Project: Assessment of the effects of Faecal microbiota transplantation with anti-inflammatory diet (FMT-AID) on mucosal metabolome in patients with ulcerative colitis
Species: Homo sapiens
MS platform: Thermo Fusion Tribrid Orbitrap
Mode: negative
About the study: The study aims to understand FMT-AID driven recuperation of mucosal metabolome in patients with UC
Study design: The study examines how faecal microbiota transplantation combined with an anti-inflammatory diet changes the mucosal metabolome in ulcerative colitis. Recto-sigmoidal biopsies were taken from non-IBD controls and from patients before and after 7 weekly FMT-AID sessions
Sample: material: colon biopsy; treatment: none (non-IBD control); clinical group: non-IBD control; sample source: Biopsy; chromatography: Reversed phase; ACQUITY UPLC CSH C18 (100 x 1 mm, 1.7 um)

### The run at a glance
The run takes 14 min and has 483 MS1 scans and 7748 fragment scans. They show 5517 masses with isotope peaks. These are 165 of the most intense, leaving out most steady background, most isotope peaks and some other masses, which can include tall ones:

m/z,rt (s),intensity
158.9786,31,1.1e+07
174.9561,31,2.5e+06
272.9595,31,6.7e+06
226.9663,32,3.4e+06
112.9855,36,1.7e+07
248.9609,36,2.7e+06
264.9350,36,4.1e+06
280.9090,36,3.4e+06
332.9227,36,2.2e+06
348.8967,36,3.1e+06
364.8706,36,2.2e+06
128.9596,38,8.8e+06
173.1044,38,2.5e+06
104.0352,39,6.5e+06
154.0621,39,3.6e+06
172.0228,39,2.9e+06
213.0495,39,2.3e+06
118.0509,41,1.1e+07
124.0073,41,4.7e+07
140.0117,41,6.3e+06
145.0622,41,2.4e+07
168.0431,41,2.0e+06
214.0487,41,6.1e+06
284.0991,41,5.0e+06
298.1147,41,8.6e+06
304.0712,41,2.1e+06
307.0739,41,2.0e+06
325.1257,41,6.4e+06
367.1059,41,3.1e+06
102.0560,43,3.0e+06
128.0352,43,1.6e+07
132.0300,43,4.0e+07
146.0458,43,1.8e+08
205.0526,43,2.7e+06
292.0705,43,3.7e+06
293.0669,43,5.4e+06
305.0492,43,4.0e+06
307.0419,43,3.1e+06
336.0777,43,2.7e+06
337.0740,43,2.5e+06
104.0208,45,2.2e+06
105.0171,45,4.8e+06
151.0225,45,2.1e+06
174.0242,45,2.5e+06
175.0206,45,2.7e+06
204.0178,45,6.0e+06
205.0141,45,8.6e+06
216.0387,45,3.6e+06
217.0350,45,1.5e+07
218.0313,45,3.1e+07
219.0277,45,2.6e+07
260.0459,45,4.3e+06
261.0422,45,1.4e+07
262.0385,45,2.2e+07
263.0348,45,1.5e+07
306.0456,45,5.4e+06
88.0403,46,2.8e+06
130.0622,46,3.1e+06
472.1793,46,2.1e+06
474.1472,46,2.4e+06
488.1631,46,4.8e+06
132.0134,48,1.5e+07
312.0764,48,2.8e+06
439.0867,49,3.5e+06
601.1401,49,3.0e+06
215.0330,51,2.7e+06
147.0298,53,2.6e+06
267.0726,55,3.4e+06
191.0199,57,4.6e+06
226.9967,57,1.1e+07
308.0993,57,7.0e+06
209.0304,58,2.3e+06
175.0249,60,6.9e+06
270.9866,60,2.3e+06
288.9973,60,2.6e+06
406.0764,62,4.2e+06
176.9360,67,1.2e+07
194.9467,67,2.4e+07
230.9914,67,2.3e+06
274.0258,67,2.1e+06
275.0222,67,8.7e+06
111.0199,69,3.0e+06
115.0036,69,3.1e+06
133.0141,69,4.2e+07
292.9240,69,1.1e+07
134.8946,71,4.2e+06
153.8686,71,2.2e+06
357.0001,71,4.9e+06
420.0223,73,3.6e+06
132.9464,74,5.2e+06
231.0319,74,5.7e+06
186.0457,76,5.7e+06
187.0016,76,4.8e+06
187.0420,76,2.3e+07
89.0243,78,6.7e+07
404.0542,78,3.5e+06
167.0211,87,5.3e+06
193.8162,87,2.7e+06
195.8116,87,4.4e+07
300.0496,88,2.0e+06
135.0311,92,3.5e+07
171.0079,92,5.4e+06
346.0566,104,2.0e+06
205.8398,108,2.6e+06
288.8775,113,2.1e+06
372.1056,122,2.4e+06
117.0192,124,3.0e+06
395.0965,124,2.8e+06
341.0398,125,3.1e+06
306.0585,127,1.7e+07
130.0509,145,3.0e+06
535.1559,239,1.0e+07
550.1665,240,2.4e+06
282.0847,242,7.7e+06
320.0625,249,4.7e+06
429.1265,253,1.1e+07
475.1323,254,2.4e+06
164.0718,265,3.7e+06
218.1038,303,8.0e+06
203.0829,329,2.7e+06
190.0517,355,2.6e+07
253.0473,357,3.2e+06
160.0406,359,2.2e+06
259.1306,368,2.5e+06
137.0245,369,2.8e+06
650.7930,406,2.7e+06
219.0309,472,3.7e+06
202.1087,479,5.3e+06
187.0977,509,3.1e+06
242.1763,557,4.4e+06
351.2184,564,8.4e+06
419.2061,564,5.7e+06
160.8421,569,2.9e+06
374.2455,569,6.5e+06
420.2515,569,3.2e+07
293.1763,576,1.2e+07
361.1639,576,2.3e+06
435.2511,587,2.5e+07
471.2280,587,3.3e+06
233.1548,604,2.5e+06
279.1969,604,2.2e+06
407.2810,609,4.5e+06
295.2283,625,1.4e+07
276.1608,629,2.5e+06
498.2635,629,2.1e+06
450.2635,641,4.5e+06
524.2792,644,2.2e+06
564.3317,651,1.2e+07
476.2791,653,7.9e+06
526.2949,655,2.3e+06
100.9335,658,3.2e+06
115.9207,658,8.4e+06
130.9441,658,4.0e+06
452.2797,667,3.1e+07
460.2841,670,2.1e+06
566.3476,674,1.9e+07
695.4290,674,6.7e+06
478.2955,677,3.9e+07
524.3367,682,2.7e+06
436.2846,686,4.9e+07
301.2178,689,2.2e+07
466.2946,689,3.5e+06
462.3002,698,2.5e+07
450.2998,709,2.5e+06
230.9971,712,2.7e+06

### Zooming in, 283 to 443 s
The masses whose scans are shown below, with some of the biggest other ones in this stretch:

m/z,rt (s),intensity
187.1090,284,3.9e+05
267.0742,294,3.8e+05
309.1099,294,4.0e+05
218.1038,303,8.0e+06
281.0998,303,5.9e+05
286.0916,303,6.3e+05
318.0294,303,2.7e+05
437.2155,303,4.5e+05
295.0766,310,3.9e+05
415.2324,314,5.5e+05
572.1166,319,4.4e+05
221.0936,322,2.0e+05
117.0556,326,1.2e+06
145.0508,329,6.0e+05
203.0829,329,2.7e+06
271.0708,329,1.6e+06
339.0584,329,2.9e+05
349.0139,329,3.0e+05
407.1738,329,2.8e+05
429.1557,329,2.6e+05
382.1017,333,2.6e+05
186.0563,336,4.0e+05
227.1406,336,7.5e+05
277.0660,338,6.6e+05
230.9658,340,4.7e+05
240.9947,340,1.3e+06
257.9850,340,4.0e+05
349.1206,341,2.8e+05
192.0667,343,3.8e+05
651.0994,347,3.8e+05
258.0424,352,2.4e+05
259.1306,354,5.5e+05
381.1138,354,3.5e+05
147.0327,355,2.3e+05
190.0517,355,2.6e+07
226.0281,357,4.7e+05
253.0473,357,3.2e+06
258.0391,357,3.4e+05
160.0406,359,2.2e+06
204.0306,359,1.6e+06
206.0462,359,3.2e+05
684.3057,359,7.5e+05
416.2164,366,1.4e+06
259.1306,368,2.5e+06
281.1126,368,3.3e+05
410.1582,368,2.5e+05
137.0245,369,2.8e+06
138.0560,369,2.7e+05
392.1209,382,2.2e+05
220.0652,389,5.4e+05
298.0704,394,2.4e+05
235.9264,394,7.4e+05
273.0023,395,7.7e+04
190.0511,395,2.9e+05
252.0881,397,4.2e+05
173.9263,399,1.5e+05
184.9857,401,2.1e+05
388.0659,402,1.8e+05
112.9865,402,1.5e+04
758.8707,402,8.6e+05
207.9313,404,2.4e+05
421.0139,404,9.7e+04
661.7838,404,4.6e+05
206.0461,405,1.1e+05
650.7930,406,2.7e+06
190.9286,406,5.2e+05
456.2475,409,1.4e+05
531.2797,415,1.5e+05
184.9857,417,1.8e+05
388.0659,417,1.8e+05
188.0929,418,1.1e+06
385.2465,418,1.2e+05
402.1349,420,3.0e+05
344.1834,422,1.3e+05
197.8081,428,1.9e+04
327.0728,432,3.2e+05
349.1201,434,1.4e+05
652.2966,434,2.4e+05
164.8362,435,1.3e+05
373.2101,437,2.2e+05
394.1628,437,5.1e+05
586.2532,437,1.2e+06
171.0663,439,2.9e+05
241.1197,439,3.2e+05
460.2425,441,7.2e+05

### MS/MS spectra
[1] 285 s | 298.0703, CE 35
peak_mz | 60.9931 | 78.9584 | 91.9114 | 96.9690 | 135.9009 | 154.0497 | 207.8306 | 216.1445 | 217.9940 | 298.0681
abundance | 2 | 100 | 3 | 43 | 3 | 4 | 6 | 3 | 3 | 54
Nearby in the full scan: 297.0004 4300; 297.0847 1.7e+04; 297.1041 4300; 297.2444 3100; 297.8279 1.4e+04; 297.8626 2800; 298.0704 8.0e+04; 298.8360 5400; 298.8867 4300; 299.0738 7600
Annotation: The ion is C9H17NO8P-. Estimated probability 1.00.
Peaks: 78.9584 O3P- | 96.9690 H2O4P- | 298.0681 precursor

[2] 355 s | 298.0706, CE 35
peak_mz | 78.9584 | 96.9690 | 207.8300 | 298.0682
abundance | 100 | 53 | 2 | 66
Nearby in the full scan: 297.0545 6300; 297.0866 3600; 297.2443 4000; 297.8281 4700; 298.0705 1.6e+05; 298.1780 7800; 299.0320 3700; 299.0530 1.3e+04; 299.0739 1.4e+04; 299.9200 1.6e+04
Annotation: C9H17NO8P-; most likely C9H18NO8P as [M-H]-. No structure assigned. Estimated probability 0.99.
Candidates for C9H18NO8P [M-H]-, with the chance of each: O=C(O)C1CCCN1CC(O)C(O)COP(=O)(O)O, p=0.27 | Phosphopantothenic acid, CC(C)(COP(=O)(O)O)C(O)C(=O)NCCC(=O)O, p=0.20 | not listed, p=0.53
Peaks: 78.9584 O3P- | 96.9690 H2O4P- | 298.0682 precursor

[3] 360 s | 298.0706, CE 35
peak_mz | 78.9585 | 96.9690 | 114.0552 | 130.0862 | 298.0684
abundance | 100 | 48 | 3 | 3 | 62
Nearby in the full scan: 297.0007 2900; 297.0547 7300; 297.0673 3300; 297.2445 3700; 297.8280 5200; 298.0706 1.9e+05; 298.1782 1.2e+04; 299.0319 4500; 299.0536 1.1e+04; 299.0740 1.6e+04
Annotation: C9H17NO8P-; most likely C9H18NO8P as [M-H]-. No structure assigned. Estimated probability 0.99.
Candidates for C9H18NO8P [M-H]-, with the chance of each: O=C(O)C1CCCN1CC(O)C(O)COP(=O)(O)O, p=0.38 | Phosphopantothenic acid, CC(C)(COP(=O)(O)O)C(O)C(=O)NCCC(=O)O, p=0.22 | not listed, p=0.40
Peaks: 78.9585 O3P- | 96.9690 H2O4P- | 298.0684 precursor

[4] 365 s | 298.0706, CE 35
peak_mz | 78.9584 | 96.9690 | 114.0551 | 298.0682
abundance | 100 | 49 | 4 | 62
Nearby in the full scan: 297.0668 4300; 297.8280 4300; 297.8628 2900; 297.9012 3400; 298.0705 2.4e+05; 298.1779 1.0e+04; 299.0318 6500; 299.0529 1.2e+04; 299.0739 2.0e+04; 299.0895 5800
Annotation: C9H17NO8P-; most likely C9H18NO8P as [M-H]-. No structure assigned. Estimated probability 0.99.
Candidates for C9H18NO8P [M-H]-, with the chance of each: O=C(O)C1CCCN1CC(O)C(O)COP(=O)(O)O, p=0.27 | Phosphopantothenic acid, CC(C)(COP(=O)(O)O)C(O)C(=O)NCCC(=O)O, p=0.20 | not listed, p=0.53
Peaks: 78.9584 O3P- | 96.9690 H2O4P- | 298.0682 precursor

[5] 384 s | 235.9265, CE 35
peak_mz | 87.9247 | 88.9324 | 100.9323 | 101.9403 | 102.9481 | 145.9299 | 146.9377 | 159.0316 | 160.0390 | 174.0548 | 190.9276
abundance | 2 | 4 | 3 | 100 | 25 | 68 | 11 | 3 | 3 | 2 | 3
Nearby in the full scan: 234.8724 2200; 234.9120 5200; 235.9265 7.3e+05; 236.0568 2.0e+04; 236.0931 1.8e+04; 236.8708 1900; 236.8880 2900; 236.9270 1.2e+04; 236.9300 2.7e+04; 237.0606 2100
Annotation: Reads as inorganic or metal-containing ion. Estimated probability 0.80.

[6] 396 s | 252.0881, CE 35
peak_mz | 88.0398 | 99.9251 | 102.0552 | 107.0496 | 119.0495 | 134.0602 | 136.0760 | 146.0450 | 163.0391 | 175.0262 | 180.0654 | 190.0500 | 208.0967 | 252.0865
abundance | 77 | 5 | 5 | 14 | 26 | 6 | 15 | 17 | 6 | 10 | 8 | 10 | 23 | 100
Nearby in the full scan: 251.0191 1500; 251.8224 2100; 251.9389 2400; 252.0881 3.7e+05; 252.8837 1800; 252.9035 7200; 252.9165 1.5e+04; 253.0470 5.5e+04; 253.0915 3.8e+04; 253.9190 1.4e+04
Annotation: C12H15NO5, seen as [M-H]-. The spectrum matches N-Lactoyl-tyrosine (N-Lac-Tyr), c1(O)ccc(CC(N=C(O)C(C)O)C(=O)O)cc1 (MSI level 2).
Peaks: 88.0398 C3H6NO2- | 102.0552 C4H8NO2- | 107.0496 C7H7O- | 119.0495 C8H7O- | 134.0602 C8H8NO- | 136.0760 C8H10NO- | 146.0450 C5H8NO4- | 163.0391 C9H7O3- | 180.0654 C9H10NO3- | 208.0967 C11H14NO3- | 252.0865 precursor

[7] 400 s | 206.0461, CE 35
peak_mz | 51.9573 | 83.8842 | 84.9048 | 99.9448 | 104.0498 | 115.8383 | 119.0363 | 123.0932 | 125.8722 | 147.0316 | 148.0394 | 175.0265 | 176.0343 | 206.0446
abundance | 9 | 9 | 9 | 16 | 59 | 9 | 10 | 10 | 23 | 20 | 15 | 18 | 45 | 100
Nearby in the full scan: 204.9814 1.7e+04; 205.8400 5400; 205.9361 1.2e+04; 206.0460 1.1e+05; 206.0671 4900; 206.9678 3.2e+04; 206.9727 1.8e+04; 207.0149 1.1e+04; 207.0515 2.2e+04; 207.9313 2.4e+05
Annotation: The ion is C10H8NO4-. Estimated probability 0.98.
Peaks: 104.0498 C7H6N- | 119.0363 C7H5NO-• | 147.0316 C8H5NO2-• | 148.0394 C8H6NO2- | 175.0265 C9H5NO3-• | 176.0343 C9H6NO3- | 206.0446 precursor

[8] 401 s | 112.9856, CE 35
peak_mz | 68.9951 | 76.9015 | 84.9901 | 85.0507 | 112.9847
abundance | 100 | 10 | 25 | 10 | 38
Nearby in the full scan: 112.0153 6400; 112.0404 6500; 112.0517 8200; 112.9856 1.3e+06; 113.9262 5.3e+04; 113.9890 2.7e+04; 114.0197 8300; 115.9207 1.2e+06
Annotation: C2F3O2-; most likely C2HF3O2 as [M-H]-. No structure assigned. A better scan would help confirm this. Estimated probability 0.92.
Candidates for C2HF3O2 [M-H]-, with the chance of each: Trifluoroacetic acid, O=C(O)C(F)(F)F, p=0.37 | 2,2-difluoro-2-hydroxyacetyl fluoride, O=C(F)C(O)(F)F, p=0.19 | not listed, p=0.44
Peaks: 68.9951 CF3- | 84.9901 CF3O- | 112.9847 precursor

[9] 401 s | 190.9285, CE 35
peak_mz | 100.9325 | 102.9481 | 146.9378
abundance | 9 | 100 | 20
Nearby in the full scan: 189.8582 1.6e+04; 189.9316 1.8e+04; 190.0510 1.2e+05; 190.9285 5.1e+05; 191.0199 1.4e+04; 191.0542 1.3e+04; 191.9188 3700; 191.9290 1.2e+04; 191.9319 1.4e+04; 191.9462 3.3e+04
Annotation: Reads as inorganic or metal-containing ion. Estimated probability 0.80.

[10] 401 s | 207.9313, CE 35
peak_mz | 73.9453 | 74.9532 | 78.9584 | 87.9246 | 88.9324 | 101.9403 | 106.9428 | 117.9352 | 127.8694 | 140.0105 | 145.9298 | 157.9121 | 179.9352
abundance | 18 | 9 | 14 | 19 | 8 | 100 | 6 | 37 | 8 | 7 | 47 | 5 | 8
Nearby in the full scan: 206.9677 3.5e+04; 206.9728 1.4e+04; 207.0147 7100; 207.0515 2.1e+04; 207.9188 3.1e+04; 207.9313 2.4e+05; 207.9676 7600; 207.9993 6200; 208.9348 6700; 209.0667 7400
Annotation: Reads as inorganic or metal-containing ion. Estimated probability 0.80.

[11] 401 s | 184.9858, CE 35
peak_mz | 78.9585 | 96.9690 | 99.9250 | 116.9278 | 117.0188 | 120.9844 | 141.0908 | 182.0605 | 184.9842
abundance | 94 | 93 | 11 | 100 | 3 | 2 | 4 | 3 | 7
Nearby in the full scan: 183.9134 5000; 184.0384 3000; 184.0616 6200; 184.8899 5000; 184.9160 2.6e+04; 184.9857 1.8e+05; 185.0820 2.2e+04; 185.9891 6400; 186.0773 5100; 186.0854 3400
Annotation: The ion is C3H6O7P-. Estimated probability 1.00.
Peaks: 78.9585 O3P- | 96.9690 H2O4P- | 184.9842 precursor

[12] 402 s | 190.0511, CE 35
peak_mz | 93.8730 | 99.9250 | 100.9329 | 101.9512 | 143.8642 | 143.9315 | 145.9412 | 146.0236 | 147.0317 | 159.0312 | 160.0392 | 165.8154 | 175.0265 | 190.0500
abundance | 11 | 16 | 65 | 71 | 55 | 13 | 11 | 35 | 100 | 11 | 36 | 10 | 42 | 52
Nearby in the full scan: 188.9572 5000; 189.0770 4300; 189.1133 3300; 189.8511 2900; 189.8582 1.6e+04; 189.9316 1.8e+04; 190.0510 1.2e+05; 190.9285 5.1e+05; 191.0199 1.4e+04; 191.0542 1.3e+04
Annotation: Ion formula probably C10H8NO3-. This spectrum alone may not be enough to confirm it. Some main peaks are unassigned, so the spectrum may be mixed.

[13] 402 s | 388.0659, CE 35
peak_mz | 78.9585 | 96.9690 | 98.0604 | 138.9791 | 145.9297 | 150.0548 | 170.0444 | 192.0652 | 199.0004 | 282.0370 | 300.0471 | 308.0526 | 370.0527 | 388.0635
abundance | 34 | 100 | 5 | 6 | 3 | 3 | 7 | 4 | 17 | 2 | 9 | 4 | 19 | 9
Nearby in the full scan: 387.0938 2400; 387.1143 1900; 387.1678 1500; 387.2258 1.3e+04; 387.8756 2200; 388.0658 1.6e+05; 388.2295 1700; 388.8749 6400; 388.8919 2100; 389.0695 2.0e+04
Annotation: Tentatively 5-N-Acetyl-9-O-phospho-neuraminic acid, CC(=O)NC1C(O)CC(O)(C(=O)O)OC1C(O)C(O)COP(=O)(O)O (C11H20NO12P, [M-H]-). Estimated probability 0.69. Class: Organooxygen compounds.
Candidates for C11H20NO12P [M-H]-, with the chance of each: 5-N-Acetyl-9-O-phospho-neuraminic acid, CC(=O)NC1C(O)CC(O)(C(=O)O)OC1C(O)C(O)COP(=O)(O)O, p=0.69 | CC(=O)NC(C(O)CC(=O)C(=O)O)C(O)C(O)C(O)COP(=O)(O)O, p=0.14 | not listed, p=0.17
Peaks: 78.9585 O3P- | 96.9690 H2O4P- | 98.0604 C5H8NO- | 138.9791 C2H4O5P- | 170.0444 C7H8NO4- | 199.0004 C4H8O7P- | 300.0471 C8H15NO9P- | 370.0527 C11H17NO11P- | 388.0635 precursor

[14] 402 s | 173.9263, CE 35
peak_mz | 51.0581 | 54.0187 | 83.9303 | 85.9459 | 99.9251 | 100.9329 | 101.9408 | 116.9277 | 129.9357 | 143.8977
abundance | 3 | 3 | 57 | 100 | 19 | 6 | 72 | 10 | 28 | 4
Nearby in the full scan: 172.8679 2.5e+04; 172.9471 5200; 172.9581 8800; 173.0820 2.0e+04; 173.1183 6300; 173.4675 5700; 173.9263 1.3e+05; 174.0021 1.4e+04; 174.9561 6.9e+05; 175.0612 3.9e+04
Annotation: Reads as inorganic or metal-containing ion. Estimated probability 0.80.

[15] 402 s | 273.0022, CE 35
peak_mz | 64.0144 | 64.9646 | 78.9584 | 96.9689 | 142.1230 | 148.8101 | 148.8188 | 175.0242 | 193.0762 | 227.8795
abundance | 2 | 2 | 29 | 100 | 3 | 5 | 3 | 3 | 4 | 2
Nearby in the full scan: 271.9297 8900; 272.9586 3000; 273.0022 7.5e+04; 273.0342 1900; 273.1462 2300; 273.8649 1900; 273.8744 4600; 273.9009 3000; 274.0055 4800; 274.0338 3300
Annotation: C6H10O10P-; most likely C6H11O10P as [M-H]-. No structure assigned. Estimated probability 0.98.
Candidates for C6H11O10P [M-H]-, with the chance of each: glucuronic acid 1-phosphate, O=C(O)C1OC(OP(=O)(O)O)C(O)C(O)C1O, p=0.06 | 6-phospho-2-dehydro-gluconate, O=C(O)C(=O)C(O)C(O)C(O)COP(=O)(O)O, p=0.06 | 2,3,4-trihydroxy-6-oxo-5-phosphonooxyhexanoic acid, O=CC(OP(=O)(O)O)C(O)C(O)C(O)C(=O)O, p=0.06 | 4,5,6-trihydroxy-2-oxo-3-phosphonooxyhexanoic acid, O=C(O)C(=O)C(OP(=O)(O)O)C(O)C(O)CO, p=0.04 | not listed, p=0.78
Peaks: 78.9584 O3P- | 96.9689 H2O4P-

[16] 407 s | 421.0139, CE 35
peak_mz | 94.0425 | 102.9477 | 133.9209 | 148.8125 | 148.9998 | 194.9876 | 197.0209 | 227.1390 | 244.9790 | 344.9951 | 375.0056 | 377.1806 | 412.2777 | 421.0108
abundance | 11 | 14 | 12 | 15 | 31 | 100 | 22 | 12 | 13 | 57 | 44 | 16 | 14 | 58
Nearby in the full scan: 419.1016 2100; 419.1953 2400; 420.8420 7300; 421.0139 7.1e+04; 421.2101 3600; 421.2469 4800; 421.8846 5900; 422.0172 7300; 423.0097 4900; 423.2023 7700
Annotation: Neutral losses: CH2O2 to 375.0056, C6H8O6 to 244.9790. Candidate ion formulas, none certain: C9H14N2O15P- 0.58. If C9H14N2O15P-: fragment formulas: 375.0056 C8H12N2O13P-, 344.9951 C7H10N2O12P-, 197.0209 C5H10O6P-, 194.9876 C3H3N2O8-, 148.9998 C4H6O4P-. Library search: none.

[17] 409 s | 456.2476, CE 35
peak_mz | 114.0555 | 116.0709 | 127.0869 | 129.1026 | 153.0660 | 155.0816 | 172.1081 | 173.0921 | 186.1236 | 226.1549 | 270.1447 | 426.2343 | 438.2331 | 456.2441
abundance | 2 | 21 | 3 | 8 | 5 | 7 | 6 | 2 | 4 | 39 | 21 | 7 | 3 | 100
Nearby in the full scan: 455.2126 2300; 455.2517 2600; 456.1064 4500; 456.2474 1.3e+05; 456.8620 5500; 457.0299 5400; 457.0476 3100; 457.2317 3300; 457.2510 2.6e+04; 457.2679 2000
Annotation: C20H34N5O7-; most likely C20H35N5O7 as [M-H]-. No structure assigned. Estimated probability 0.98.
Peaks: 114.0555 C5H8NO2- | 116.0709 C5H10NO2- | 127.0869 C6H11N2O- | 129.1026 C6H13N2O- | 153.0660 C7H9N2O2- | 155.0816 C7H11N2O2- | 172.1081 C7H14N3O2- | 173.0921 C7H13N2O3- | 186.1236 C8H16N3O2- | 226.1549 C11H20N3O2- | 270.1447 C12H20N3O4- | 426.2343 C19H32N5O6- | 438.2331 C20H32N5O6- | 456.2441 precursor

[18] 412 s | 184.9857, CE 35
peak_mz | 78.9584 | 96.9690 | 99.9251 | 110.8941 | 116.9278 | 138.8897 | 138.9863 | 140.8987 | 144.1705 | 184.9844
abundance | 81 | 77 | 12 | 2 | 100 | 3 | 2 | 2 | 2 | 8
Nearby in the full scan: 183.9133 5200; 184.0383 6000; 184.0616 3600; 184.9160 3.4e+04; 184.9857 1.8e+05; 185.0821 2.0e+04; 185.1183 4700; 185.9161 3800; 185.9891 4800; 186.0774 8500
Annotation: The ion is C3H6O7P-. Estimated probability 1.00.
Peaks: 78.9584 O3P- | 96.9690 H2O4P- | 184.9844 precursor

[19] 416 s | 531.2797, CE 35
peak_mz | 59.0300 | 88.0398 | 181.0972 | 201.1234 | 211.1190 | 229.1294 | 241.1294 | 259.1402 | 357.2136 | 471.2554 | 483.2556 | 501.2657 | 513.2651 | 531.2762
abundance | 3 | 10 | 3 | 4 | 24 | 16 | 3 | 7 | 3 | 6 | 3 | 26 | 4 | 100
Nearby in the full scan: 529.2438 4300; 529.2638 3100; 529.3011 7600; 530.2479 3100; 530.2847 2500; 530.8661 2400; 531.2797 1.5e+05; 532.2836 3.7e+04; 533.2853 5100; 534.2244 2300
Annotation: The ion is C22H39N6O9-. Estimated probability 0.99.
Peaks: 88.0398 C3H6NO2- | 181.0972 C9H13N2O2- | 201.1234 C9H17N2O3- | 211.1190 C9H15N4O2- | 229.1294 C9H17N4O3- | 241.1294 C10H17N4O3- | 259.1402 C10H19N4O4- | 471.2554 C20H35N6O7- | 483.2556 C21H35N6O7- | 501.2657 C21H37N6O8- | 513.2651 C22H37N6O8- | 531.2762 precursor

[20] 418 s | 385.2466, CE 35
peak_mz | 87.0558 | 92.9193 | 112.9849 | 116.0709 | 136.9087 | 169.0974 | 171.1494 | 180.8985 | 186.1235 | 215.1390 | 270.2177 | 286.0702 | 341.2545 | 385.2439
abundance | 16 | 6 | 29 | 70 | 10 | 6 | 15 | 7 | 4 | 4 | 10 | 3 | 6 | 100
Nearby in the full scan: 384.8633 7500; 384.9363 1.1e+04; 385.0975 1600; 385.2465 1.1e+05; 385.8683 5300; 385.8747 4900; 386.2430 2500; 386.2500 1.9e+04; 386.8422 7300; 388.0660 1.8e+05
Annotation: C18H33N4O5-; most likely C18H34N4O5 as [M-H]-. No structure assigned. Estimated probability 0.96.
Candidates for C18H34N4O5 [M-H]-, with the chance of each: CC(N)C(=O)NC(C(=O)NC(C(=O)NC(C(=O)O)C(C)C)C(C)C)C(C)C (in silico), p=0.22 | not listed, p=0.78
Peaks: 87.0558 C3H7N2O- | 116.0709 C5H10NO2- | 169.0974 C8H13N2O2- | 171.1494 C9H19N2O- | 186.1235 C8H16N3O2- | 215.1390 C10H19N2O3- | 270.2177 C14H28N3O2- | 341.2545 C17H33N4O3- | 385.2439 precursor

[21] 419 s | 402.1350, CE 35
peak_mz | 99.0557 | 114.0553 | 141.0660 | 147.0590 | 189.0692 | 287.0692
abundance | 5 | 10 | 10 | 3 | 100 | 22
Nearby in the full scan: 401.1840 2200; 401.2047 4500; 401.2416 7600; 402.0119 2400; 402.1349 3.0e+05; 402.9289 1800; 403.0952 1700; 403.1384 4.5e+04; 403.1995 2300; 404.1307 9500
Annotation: C16H24N3O7S-; most likely C16H25N3O7S as [M-H]-. No structure assigned. Estimated probability 1.00. Class: Carboxylic acids and derivatives.
Candidates for C16H25N3O7S [M-H]-, with the chance of each: CSCCC(NC(C)=O)C(=O)NC(CC(=O)O)C(=O)N1CCCC1C(=O)O (in silico), p=0.23 | not listed, p=0.77
Peaks: 99.0557 C4H7N2O- | 114.0553 C5H8NO2- | 141.0660 C6H9N2O2- | 287.0692 C11H15N2O5S-

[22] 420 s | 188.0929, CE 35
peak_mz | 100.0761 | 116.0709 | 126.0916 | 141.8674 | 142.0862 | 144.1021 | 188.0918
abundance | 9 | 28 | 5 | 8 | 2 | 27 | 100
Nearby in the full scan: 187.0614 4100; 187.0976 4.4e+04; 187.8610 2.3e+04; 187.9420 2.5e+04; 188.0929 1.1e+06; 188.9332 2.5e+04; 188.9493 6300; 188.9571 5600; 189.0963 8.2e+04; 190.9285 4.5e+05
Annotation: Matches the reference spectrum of N-Lactoyl-valine (N-Lac-Val). Formula C8H15NO4, ion [M-H]-, structure CC(O)C(O)=NC(C(=O)O)C(C)C.
Peaks: 100.0761 C5H10NO- | 116.0709 C5H10NO2- | 126.0916 C7H12NO- | 142.0862 C7H12NO2- | 144.1021 C7H14NO2- | 188.0918 precursor

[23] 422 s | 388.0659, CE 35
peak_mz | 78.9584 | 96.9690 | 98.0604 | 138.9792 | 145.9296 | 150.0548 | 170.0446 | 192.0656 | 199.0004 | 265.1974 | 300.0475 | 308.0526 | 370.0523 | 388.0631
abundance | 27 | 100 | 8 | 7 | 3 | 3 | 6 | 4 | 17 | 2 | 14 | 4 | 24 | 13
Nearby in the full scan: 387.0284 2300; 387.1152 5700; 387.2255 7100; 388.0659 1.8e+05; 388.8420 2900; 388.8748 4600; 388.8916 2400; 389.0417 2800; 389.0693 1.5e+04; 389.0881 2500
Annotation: Tentatively 5-N-Acetyl-9-O-phospho-neuraminic acid, CC(=O)NC1C(O)CC(O)(C(=O)O)OC1C(O)C(O)COP(=O)(O)O (C11H20NO12P, [M-H]-). Estimated probability 0.69.
Candidates for C11H20NO12P [M-H]-, with the chance of each: 5-N-Acetyl-9-O-phospho-neuraminic acid, CC(=O)NC1C(O)CC(O)(C(=O)O)OC1C(O)C(O)COP(=O)(O)O, p=0.69 | CC(=O)NC(C(O)CC(=O)C(=O)O)C(O)C(O)C(O)COP(=O)(O)O, p=0.14 | not listed, p=0.17
Peaks: 78.9584 O3P- | 96.9690 H2O4P- | 98.0604 C5H8NO- | 138.9792 C2H4O5P- | 170.0446 C7H8NO4- | 199.0004 C4H8O7P- | 300.0475 C8H15NO9P- | 308.0526 C10H15NO8P- | 370.0523 C11H17NO11P- | 388.0631 precursor

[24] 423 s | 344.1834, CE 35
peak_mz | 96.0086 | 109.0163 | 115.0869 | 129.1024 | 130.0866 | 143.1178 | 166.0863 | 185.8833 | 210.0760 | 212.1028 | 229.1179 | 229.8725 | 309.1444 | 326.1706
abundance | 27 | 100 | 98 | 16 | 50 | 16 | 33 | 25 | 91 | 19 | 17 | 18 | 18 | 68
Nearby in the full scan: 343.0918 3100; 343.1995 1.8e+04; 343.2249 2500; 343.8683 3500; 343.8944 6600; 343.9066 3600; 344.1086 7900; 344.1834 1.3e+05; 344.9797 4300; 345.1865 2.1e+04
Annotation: C15H26N3O6-; most likely C15H27N3O6 as [M-H]-. No structure assigned. Estimated probability 0.96.
Peaks: 96.0086 C4H2NO2- | 109.0163 C5H3NO2-• | 115.0869 C5H11N2O- | 129.1024 C6H13N2O- | 130.0866 C6H12NO2- | 143.1178 C7H15N2O- | 166.0863 C9H12NO2- | 210.0760 C10H12NO4- | 212.1028 C9H14N3O3- | 229.1179 C10H17N2O4- | 309.1444 C15H21N2O5- | 326.1706 C15H24N3O5-

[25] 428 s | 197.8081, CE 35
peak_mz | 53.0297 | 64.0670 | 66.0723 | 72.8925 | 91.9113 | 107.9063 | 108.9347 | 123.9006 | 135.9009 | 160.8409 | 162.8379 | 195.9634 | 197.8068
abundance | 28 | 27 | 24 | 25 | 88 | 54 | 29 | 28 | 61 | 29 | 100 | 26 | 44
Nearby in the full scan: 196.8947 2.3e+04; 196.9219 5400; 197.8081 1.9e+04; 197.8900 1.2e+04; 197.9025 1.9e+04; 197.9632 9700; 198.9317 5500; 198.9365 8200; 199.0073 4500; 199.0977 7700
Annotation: Reads as inorganic or metal-containing ion. Estimated probability 0.80. The spectrum may be mixed.

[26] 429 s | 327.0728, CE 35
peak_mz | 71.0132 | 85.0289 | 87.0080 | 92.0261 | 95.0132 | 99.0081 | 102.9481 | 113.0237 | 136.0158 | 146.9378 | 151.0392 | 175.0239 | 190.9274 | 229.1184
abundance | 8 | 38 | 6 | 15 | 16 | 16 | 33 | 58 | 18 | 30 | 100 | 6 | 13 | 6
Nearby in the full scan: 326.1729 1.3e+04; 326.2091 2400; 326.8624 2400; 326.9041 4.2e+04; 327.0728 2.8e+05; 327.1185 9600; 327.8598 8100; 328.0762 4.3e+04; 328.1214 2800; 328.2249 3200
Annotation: C14H15O9-; most likely C14H16O9 as [M-H]-. No structure assigned. Estimated probability 1.00. Class: Organooxygen compounds.
Candidates for C14H16O9 [M-H]-, with the chance of each: COC(=O)c1ccc(OC2OC(C(=O)O)C(O)C(O)C2O)cc1 (in silico), p=0.15 | COC(=O)c1cccc(OC2OC(C(=O)O)C(O)C(O)C2O)c1 (in silico), p=0.05 | not listed, p=0.80
Peaks: 71.0132 C3H3O2- | 85.0289 C4H5O2- | 87.0080 C3H3O3- | 92.0261 C6H4O-• | 95.0132 C5H3O2- | 99.0081 C4H3O3- | 113.0237 C5H5O3- | 136.0158 C7H4O3-• | 151.0392 C8H7O3- | 175.0239 C6H7O6-

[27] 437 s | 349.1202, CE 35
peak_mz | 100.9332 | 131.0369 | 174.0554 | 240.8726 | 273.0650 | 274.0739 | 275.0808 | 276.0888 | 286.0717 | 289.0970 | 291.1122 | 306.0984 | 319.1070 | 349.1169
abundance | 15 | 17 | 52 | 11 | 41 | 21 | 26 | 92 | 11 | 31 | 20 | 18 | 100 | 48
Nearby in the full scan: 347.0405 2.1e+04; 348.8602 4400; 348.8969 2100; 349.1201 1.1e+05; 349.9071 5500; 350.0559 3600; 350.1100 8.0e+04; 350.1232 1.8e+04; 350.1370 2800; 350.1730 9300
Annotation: Ion formula probably C20H17N2O4-. Estimated probability 0.55.
Peaks: 131.0369 C8H5NO-• | 174.0554 C10H8NO2- | 273.0650 C17H9N2O2- | 274.0739 C17H10N2O2-• | 275.0808 C17H11N2O2- | 276.0888 C17H12N2O2-• | 289.0970 C18H13N2O2- | 291.1122 C18H15N2O2- | 306.0984 C18H14N2O3-• | 319.1070 C19H15N2O3- | 349.1169 precursor

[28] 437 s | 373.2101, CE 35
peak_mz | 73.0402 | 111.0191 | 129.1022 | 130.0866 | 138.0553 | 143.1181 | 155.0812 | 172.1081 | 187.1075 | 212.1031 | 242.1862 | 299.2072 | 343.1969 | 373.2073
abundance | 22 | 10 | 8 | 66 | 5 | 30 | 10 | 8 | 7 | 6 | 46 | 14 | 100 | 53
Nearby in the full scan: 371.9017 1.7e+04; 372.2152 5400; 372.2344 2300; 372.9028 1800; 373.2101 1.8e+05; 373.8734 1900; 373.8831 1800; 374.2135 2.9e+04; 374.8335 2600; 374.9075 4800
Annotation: C16H29N4O6-; most likely C16H30N4O6 as [M-H]-. No structure assigned. Estimated probability 0.93.
Peaks: 73.0402 C2H5N2O- | 111.0191 C4H3N2O2- | 129.1022 C6H13N2O- | 130.0866 C6H12NO2- | 138.0553 C7H8NO2- | 143.1181 C7H15N2O- | 155.0812 C7H11N2O2- | 172.1081 C7H14N3O2- | 187.1075 C8H15N2O3- | 212.1031 C9H14N3O3- | 242.1862 C12H24N3O2- | 299.2072 C14H27N4O3- | 343.1969 C15H27N4O5- | 373.2073 precursor

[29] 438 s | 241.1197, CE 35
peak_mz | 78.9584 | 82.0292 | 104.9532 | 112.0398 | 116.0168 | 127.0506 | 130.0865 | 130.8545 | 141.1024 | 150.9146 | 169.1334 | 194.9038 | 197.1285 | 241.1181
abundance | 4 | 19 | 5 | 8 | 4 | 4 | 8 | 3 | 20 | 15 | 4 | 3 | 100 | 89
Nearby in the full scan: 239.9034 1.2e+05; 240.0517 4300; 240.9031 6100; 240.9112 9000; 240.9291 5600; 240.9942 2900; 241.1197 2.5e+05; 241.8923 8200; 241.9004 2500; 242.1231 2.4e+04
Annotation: C11H17N2O4-; most likely C11H18N2O4 as [M-H]-. No structure assigned. Estimated probability 0.97. Class: Carboxylic acids and derivatives.
Candidates for C11H18N2O4 [M-H]-, with the chance of each: Pyroglutamylleucine, CC(C)CC(NC(=O)C1CCC(=O)N1)C(=O)O, p=0.41 | PyroglutamylIsoleucine, CCC(C)C(NC(=O)C1CCC(=O)N1)C(=O)O, p=0.28 | 2-[(5-oxopyrrolidine-2-carbonyl)amino]hexanoic acid, CCCCC(NC(=O)C1CCC(=O)N1)C(=O)O, p=0.05 | not listed, p=0.26
Peaks: 82.0292 C4H4NO- | 112.0398 C5H6NO2- | 130.0865 C6H12NO2- | 141.1024 C7H13N2O- | 169.1334 C9H17N2O- | 197.1285 C10H17N2O2- | 241.1181 precursor

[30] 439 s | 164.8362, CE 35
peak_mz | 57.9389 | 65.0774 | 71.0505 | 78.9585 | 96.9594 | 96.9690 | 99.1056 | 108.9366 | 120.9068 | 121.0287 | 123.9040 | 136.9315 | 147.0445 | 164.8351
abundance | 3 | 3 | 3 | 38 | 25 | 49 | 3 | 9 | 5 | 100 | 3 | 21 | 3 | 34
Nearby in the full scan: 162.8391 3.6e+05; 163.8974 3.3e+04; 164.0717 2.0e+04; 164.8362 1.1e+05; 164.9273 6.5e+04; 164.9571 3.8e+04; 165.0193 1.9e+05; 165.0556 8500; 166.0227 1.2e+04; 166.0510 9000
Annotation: Reads as inorganic or metal-containing ion. Estimated probability 0.80. The spectrum may be mixed.

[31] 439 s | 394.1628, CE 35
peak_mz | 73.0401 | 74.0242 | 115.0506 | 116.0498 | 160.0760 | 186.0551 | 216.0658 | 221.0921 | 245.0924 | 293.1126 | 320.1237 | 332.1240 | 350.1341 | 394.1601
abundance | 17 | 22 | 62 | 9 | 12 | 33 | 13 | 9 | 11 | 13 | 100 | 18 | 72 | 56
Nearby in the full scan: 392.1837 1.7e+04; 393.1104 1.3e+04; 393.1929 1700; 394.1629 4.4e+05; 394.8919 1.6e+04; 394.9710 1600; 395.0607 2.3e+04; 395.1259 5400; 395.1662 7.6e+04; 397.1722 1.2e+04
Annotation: The ion is C18H24N3O7-. Estimated probability 1.00.
Peaks: 73.0401 C2H5N2O- | 74.0242 C2H4NO2- | 115.0506 C4H7N2O2- | 116.0498 C8H6N- | 160.0760 C10H10NO- | 186.0551 C11H8NO2- | 216.0658 C12H10NO3- | 221.0921 C11H13N2O3- | 245.0924 C13H13N2O3- | 293.1126 C14H17N2O5- | 320.1237 C15H18N3O5- | 332.1240 C16H18N3O5- | 350.1341 C16H20N3O6- | 394.1601 precursor

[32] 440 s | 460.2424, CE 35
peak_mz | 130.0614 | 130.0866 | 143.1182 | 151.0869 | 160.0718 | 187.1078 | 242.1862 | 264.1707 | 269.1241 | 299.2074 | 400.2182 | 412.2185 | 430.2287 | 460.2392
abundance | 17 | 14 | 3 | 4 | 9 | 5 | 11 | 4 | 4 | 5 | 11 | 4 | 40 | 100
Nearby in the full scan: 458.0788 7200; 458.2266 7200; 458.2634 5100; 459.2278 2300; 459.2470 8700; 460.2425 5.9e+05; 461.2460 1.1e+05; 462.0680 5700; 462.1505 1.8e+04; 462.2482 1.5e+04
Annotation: The ion is C19H34N5O8-. Estimated probability 0.99.
Peaks: 130.0614 C4H8N3O2- | 130.0866 C6H12NO2- | 143.1182 C7H15N2O- | 151.0869 C8H11N2O- | 160.0718 C5H10N3O3- | 187.1078 C8H15N2O3- | 242.1862 C12H24N3O2- | 264.1707 C14H22N3O2- | 269.1241 C11H17N4O4- | 299.2074 C14H27N4O3- | 400.2182 C17H30N5O6- | 412.2185 C18H30N5O6- | 430.2287 C18H32N5O7- | 460.2392 precursor

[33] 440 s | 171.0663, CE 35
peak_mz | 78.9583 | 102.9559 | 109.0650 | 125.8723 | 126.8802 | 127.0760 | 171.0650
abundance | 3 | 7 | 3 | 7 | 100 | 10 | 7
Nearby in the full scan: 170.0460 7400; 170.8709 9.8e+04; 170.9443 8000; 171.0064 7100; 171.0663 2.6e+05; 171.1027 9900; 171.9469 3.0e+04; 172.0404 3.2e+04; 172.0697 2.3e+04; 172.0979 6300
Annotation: Ion formula probably C8H11O4-. This spectrum alone may not be enough to confirm it. Some main peaks are unassigned, so the spectrum may be mixed.

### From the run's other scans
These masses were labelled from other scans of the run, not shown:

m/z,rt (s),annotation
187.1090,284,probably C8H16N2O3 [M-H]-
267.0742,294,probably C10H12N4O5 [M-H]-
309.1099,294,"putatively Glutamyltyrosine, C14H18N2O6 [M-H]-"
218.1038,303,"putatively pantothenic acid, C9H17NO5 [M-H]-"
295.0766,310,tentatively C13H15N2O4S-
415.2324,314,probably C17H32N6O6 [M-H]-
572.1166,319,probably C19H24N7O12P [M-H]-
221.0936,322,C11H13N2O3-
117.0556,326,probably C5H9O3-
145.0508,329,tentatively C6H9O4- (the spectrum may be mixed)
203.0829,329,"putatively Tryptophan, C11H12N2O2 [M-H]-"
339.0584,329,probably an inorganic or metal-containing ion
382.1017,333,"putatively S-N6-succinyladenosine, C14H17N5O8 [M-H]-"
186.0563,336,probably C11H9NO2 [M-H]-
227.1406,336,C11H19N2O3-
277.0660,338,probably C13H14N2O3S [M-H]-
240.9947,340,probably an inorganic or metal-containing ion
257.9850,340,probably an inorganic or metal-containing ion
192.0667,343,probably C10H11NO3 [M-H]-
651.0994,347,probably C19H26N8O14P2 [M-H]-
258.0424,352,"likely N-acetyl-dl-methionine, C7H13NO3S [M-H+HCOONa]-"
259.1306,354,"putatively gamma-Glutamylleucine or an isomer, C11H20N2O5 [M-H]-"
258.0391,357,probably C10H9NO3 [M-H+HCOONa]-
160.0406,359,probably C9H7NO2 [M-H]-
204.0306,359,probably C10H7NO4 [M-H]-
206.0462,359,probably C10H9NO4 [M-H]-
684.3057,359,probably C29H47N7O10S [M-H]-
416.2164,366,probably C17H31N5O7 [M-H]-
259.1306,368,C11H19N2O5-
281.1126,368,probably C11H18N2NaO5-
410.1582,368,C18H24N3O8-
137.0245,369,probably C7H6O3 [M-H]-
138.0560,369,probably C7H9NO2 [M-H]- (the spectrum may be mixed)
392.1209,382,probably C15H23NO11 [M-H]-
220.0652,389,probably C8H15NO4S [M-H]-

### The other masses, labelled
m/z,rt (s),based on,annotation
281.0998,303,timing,probably [M+NO3]- of the molecule that gives 218.1038 (putatively pantothenic acid)
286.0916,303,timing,probably [M-H+HCOONa]- of the molecule that gives 218.1038 (putatively pantothenic acid)
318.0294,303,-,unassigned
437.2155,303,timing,probably [2M-H]- of the molecule that gives 218.1038 (putatively pantothenic acid)
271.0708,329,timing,probably [M-H+HCOONa]- of the molecule that gives 203.0829 (putatively Tryptophan)
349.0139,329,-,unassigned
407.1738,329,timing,probably [2M-H]- of the molecule that gives 203.0829 (putatively Tryptophan)
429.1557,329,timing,probably [2M+Na-2H]- of the molecule that gives 203.0829 (putatively Tryptophan)
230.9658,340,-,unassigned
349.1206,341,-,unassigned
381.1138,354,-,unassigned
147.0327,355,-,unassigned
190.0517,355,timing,probably [M-H]- of the molecule that gives 258.0391 (C10H9NO3)
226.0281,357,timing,probably [M+Cl]- of the molecule that gives 258.0391 (C10H9NO3)
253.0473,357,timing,probably [M+NO3]- of the molecule that gives 258.0391 (C10H9NO3)
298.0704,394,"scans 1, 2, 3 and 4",probably C9H18NO8P [M-H]-
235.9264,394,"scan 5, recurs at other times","probably an inorganic or metal-containing ion (perhaps background, or a peak's tail)"
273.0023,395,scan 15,probably C6H11O10P [M-H]-
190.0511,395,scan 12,tentatively C10H8NO3- (the spectrum may be mixed)
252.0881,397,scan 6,"putatively N-Lactoyl-tyrosine (N-Lac-Tyr), C12H15NO5 [M-H]-"
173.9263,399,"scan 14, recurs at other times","probably an inorganic or metal-containing ion (perhaps background, or a peak's tail)"
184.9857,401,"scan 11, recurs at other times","C3H6O7P- (perhaps background, or a peak's tail)"
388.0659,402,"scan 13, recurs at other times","tentatively 5-N-Acetyl-9-O-phospho-neuraminic acid, C11H20NO12P [M-H]- (perhaps background, or a peak's tail)"
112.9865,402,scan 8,probably C2HF3O2 [M-H]-
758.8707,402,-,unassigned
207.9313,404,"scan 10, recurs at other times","probably an inorganic or metal-containing ion (perhaps background, or a peak's tail)"
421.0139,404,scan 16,unassigned
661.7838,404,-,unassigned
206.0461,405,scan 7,C10H8NO4-
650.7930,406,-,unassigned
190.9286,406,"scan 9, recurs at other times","probably an inorganic or metal-containing ion (perhaps background, or a peak's tail)"
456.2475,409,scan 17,probably C20H35N5O7 [M-H]-
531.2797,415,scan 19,C22H39N6O9-
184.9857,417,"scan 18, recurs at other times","C3H6O7P- (perhaps background, or a peak's tail)"
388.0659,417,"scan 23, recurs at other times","tentatively 5-N-Acetyl-9-O-phospho-neuraminic acid, C11H20NO12P [M-H]- (perhaps background, or a peak's tail)"
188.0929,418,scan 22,"putatively N-Lactoyl-valine (N-Lac-Val), C8H15NO4 [M-H]-"
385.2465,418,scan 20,probably C18H34N4O5 [M-H]-
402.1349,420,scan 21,probably C16H25N3O7S [M-H]-
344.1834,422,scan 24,probably C15H27N3O6 [M-H]-
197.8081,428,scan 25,probably an inorganic or metal-containing ion
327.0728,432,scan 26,probably C14H16O9 [M-H]-
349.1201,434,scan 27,tentatively C20H17N2O4-
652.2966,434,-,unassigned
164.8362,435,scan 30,probably an inorganic or metal-containing ion
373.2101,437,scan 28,probably C16H30N4O6 [M-H]-
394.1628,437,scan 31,C18H24N3O7-
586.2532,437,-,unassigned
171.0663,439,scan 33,tentatively C8H11O4- (the spectrum may be mixed)
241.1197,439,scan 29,probably C11H18N2O4 [M-H]-
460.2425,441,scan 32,C19H34N5O8-

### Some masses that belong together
- At 303 s, 4 masses probably come from one molecule, putatively pantothenic acid (C9H17NO5): 218.1038 [M-H]-, 281.0998 [M+NO3]-, 286.0916 [M-H+HCOONa]- and 437.2155 [2M-H]-.
- At 329 s, 4 masses probably come from one molecule, putatively Tryptophan (C11H12N2O2): 203.0829 [M-H]-, 271.0708 [M-H+HCOONa]-, 407.1738 [2M-H]- and 429.1557 [2M+Na-2H]-.
- At 357 s, 4 masses probably come from one molecule, C10H9NO3: 258.0391 [M-H+HCOONa]-, 190.0517 [M-H]-, 226.0281 [M+Cl]- and 253.0473 [M+NO3]-.